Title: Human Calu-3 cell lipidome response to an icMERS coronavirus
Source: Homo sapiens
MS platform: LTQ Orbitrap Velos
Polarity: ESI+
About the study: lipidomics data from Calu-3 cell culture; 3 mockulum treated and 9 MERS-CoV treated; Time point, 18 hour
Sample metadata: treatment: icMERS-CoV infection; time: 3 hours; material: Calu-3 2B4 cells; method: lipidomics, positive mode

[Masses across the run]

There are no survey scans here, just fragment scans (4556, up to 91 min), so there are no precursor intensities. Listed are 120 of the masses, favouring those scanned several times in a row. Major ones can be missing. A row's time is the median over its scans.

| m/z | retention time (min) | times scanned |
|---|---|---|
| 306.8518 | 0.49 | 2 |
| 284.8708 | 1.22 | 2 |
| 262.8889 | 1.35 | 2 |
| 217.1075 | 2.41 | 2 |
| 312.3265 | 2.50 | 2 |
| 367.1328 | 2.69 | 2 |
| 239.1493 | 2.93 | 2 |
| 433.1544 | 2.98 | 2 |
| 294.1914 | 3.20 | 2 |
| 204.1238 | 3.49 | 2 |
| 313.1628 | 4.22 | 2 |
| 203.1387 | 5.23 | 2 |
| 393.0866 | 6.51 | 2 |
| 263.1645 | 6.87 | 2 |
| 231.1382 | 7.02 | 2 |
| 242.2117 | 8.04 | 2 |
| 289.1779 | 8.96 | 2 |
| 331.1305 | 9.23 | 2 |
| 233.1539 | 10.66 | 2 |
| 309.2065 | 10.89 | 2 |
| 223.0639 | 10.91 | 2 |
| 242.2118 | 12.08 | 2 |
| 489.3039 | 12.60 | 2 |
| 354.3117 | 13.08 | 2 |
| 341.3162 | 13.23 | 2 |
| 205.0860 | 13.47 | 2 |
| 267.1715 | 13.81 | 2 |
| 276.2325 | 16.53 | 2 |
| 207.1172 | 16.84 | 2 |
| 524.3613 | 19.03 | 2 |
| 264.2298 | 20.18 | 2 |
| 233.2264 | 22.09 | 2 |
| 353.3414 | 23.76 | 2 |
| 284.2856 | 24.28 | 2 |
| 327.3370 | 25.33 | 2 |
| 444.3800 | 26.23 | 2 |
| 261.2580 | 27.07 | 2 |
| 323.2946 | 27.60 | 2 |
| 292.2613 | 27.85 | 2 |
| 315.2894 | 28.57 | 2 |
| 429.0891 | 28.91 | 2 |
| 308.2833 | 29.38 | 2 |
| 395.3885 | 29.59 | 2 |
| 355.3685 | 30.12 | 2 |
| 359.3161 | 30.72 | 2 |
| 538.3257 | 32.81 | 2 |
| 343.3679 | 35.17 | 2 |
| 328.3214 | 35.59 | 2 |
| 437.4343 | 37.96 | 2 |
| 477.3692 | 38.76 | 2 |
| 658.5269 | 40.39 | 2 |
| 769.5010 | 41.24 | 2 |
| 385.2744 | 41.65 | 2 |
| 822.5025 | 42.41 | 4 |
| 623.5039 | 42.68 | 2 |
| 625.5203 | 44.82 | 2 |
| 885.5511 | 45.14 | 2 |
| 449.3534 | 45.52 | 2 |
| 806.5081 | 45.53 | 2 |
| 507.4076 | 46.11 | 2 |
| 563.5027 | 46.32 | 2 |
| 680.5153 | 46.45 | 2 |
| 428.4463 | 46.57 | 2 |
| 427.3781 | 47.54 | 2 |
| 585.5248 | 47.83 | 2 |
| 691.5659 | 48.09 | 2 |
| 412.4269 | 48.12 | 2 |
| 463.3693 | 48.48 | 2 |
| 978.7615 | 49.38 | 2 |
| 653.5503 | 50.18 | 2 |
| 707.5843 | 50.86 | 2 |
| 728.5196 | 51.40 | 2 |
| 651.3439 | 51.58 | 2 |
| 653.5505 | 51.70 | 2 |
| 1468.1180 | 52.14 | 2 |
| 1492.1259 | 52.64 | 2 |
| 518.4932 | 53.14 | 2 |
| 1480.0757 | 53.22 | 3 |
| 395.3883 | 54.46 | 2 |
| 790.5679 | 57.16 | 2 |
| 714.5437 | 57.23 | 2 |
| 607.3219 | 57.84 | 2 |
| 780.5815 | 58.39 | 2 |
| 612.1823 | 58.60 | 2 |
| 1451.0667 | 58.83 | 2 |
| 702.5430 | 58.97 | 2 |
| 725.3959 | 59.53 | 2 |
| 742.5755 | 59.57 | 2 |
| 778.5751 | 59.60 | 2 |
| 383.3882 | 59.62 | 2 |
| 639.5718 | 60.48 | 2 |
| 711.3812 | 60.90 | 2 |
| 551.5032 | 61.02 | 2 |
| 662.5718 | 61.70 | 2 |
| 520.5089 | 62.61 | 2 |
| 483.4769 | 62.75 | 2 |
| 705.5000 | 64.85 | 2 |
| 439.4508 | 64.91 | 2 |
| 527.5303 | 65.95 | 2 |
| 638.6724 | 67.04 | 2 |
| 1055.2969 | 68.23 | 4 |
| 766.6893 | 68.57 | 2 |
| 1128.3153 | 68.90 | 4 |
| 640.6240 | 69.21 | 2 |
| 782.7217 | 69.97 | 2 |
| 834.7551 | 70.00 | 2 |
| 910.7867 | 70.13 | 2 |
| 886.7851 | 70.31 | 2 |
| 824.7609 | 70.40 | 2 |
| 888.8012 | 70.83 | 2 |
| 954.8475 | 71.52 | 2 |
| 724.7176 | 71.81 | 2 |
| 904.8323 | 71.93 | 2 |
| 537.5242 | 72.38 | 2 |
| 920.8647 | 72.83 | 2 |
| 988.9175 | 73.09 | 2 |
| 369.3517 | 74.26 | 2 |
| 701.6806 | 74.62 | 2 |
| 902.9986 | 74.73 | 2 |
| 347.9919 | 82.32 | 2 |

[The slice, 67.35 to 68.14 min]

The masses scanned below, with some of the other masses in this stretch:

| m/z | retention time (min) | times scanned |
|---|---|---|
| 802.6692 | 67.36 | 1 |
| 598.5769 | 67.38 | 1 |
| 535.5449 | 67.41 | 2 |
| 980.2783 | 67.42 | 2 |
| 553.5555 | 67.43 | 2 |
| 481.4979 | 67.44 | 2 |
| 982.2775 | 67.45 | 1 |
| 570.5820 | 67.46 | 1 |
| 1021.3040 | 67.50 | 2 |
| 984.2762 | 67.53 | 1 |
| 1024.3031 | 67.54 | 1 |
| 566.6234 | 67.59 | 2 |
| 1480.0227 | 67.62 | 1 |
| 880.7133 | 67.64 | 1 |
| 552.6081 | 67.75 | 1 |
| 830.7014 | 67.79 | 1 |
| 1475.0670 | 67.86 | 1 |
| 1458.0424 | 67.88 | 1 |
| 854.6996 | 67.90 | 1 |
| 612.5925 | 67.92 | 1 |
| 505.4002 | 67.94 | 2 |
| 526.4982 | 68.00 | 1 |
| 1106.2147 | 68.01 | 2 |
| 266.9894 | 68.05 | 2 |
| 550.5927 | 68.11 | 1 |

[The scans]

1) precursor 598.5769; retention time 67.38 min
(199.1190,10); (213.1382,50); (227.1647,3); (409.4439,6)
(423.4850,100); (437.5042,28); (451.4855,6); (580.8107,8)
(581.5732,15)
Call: Tentative composition C37H76NO4+. This scan alone may not settle the call. Much of the strong signal is not assigned to this ion.

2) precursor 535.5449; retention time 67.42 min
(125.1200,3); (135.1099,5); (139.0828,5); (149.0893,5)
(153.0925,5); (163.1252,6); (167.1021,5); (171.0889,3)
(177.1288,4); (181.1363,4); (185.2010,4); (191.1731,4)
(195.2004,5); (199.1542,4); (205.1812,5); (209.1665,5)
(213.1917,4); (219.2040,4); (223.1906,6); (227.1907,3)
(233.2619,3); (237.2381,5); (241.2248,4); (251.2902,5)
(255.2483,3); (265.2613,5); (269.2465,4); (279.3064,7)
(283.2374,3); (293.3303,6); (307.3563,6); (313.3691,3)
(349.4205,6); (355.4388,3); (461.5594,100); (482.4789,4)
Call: Reads as inorganic or metal-containing ion. This scan alone may not settle the call. Confidence 0.78.

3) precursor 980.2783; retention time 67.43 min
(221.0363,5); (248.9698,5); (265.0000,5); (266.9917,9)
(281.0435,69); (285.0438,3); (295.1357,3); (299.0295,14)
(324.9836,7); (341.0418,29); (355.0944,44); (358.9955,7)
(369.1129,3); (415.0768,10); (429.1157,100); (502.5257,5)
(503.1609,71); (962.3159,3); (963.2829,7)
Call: Reads as siloxane background ion. This scan alone may not settle the call. Confidence 0.93.

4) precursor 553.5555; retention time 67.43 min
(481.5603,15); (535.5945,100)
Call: Reads as inorganic or metal-containing ion. This scan alone may not settle the call. Confidence 0.78.

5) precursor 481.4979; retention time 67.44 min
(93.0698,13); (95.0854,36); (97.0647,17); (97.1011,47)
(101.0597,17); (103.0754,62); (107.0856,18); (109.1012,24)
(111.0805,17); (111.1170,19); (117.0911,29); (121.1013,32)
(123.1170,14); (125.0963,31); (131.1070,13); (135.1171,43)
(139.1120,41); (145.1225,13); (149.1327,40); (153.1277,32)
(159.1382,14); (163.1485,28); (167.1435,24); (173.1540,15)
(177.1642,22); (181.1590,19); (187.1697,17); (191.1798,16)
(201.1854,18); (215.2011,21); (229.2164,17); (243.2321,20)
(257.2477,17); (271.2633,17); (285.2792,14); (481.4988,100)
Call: Tentative composition C32H65O2+. Confidence 0.81.
Peak assignments: 481.4988 = C32H65O2+ precursor; 285.2792 = C18H37O2+; 271.2633 = C17H35O2+; 257.2477 = C16H33O2+; 243.2321 = C15H31O2+; 229.2164 = C14H29O2+; 215.2011 = C13H27O2+; 201.1854 = C12H25O2+; 191.1798 = C14H23+; 187.1697 = C11H23O2+; 181.1590 = C12H21O+; 177.1642 = C13H21+; 173.1540 = C10H21O2+; 167.1435 = C11H19O+; 163.1485 = C12H19+; 159.1382 = C9H19O2+; 153.1277 = C10H17O+; 149.1327 = C11H17+; 145.1225 = C8H17O2+; 139.1120 = C9H15O+; 135.1171 = C10H15+; 131.1070 = C7H15O2+; 125.0963 = C8H13O+; 123.1170 = C9H15+; 121.1013 = C9H13+; 117.0911 = C6H13O2+; 111.1170 = C8H15+; 111.0805 = C7H11O+; 109.1012 = C8H13+; 107.0856 = C8H11+; 103.0754 = C5H11O2+; 101.0597 = C5H9O2+; 97.1011 = C7H13+; 97.0647 = C6H9O+; 95.0854 = C7H11+; 93.0698 = C7H9+

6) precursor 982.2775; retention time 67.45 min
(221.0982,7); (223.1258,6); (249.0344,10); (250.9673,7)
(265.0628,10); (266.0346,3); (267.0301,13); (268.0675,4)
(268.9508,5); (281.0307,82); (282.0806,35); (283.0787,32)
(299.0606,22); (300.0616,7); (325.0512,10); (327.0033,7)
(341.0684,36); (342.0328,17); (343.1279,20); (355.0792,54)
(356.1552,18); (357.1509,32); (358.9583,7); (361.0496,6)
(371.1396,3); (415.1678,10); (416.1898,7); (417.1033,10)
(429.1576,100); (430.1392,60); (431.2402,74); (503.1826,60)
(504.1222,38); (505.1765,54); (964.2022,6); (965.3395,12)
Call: Reads as siloxane background ion. This scan alone may not settle the call. Confidence 0.93.

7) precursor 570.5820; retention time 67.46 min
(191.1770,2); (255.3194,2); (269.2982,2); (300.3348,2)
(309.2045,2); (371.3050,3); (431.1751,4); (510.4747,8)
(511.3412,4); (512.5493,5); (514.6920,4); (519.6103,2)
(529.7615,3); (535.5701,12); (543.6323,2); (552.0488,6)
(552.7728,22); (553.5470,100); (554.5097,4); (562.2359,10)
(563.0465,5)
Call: Tentative composition C36H76NO3+. This scan alone may not settle the call.

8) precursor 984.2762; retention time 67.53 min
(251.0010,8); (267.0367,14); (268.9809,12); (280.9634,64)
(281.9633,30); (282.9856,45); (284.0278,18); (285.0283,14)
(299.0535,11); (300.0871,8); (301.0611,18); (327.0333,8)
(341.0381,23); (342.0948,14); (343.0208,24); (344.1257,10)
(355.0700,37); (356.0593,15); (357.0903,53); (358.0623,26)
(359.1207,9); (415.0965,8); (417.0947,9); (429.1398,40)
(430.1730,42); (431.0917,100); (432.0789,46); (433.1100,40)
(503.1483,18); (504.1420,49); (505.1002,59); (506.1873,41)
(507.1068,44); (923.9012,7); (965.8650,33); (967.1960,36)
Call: Reads as siloxane background ion. This scan alone may not settle the call. Confidence 0.93.

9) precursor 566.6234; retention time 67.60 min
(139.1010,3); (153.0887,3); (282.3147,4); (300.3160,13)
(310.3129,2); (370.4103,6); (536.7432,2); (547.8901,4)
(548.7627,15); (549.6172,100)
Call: Tentative composition C38H80NO+.

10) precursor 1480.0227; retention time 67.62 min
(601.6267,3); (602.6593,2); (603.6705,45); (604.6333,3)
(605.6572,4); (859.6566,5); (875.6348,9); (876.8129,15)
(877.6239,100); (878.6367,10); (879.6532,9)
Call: Tentative composition C81H150NaO17P2+. This scan alone may not settle the call. Much of the strong signal is not assigned to this ion.

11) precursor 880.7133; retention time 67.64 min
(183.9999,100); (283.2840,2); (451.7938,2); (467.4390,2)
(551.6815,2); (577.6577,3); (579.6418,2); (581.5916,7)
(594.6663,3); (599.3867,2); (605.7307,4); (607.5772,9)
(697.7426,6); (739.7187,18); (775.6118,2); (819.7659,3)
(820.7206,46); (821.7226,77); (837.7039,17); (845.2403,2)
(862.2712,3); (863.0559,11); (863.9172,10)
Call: Tentative composition C50H100NNaO7P+. This ion alone may not settle the call.

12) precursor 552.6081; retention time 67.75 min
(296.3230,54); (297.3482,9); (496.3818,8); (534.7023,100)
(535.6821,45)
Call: Reads as inorganic or metal-containing ion. This scan alone may not settle the call. Confidence 0.78.

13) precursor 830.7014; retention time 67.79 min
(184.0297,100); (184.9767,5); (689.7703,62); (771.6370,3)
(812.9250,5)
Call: Tentative composition C48H97NO7P+. This scan alone may not settle the call.

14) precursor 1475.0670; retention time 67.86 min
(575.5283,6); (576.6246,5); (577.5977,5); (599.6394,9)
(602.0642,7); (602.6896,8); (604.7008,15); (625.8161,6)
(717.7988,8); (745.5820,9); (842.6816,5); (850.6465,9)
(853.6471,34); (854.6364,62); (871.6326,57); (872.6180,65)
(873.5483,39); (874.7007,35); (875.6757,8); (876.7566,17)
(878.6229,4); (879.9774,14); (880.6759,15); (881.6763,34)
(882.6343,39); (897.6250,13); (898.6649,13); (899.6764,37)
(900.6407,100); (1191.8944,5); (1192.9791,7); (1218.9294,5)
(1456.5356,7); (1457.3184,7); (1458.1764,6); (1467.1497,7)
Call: Tentative composition C81H154NO17P2+. This scan alone may not settle the call. Much of the strong signal is not assigned to this ion.

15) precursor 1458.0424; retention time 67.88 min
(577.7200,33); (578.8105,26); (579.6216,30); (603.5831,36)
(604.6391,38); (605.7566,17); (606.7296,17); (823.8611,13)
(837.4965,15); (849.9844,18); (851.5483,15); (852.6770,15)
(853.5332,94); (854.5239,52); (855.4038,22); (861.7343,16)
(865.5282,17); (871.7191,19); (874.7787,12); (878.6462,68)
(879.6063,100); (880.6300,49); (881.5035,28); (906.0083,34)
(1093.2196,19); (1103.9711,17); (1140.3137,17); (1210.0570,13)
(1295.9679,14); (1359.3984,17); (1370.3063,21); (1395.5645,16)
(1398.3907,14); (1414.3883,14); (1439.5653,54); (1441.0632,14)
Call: Tentative composition C81H151O17P2+. This ion alone may not settle the call. Much of the strong signal is not assigned to this ion.

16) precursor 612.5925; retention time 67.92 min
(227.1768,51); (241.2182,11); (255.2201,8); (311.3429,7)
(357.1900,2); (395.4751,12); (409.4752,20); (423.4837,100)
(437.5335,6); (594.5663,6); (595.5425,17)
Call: Tentative composition C38H78NO4+. This scan alone may not settle the call.

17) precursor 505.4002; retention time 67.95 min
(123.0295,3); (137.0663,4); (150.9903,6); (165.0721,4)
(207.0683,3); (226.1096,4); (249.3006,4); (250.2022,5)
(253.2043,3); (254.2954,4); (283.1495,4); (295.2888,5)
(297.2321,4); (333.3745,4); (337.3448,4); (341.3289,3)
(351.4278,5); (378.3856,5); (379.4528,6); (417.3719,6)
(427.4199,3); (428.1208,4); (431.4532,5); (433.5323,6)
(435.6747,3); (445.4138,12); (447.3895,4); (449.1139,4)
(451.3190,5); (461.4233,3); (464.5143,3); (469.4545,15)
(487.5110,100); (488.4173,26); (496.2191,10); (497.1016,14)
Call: Tentative composition C30H53N2O4+. This scan alone may not settle the call.

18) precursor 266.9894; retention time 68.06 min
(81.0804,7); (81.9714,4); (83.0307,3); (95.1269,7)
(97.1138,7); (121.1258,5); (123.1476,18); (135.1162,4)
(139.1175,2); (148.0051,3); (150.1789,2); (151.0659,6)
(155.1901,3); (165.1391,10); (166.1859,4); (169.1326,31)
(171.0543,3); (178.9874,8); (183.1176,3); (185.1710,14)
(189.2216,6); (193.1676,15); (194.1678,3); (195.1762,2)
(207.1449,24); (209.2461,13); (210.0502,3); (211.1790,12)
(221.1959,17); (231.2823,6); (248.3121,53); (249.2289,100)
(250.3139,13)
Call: Reads as inorganic or metal-containing ion. This scan alone may not settle the call. Confidence 0.78.

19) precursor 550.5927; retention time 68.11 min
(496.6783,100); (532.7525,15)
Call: Tentative composition C37H76NO+. This scan alone may not settle the call.

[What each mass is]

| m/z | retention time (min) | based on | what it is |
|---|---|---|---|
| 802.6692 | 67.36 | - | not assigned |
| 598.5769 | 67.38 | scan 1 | tentatively C37H76NO4+ (the spectrum may be mixed) |
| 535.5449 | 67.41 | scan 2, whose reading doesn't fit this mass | not assigned |
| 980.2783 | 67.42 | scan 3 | probably a siloxane background ion |
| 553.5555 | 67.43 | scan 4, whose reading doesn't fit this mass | not assigned |
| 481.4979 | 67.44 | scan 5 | tentatively C32H65O2+ |
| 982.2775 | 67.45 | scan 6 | probably a siloxane background ion |
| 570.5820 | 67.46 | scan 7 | tentatively C36H76NO3+ |
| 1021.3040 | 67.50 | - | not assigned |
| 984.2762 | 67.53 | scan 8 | probably a siloxane background ion |
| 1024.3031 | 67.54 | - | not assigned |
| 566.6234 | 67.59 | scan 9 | tentatively C38H80NO+ |
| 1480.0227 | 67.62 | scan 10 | tentatively C81H150NaO17P2+ (the spectrum may be mixed) |
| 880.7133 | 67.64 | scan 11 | tentatively C50H100NNaO7P+ |
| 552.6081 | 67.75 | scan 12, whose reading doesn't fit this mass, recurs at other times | not assigned (perhaps background, or a peak's tail) |
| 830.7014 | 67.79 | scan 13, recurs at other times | tentatively C48H97NO7P+ (perhaps background, or a peak's tail) |
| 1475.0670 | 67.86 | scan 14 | tentatively C81H154NO17P2+ (the spectrum may be mixed) |
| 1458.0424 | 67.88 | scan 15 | tentatively C81H151O17P2+ (the spectrum may be mixed) |
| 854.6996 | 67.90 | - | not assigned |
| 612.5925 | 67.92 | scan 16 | tentatively C38H78NO4+ |
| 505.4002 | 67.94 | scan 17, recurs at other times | tentatively C30H53N2O4+ (perhaps background, or a peak's tail) |
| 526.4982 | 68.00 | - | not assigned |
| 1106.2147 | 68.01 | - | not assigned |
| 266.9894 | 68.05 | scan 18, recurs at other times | probably an inorganic or metal-containing ion (perhaps background, or a peak's tail) |
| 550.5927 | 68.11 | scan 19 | tentatively C37H76NO+ |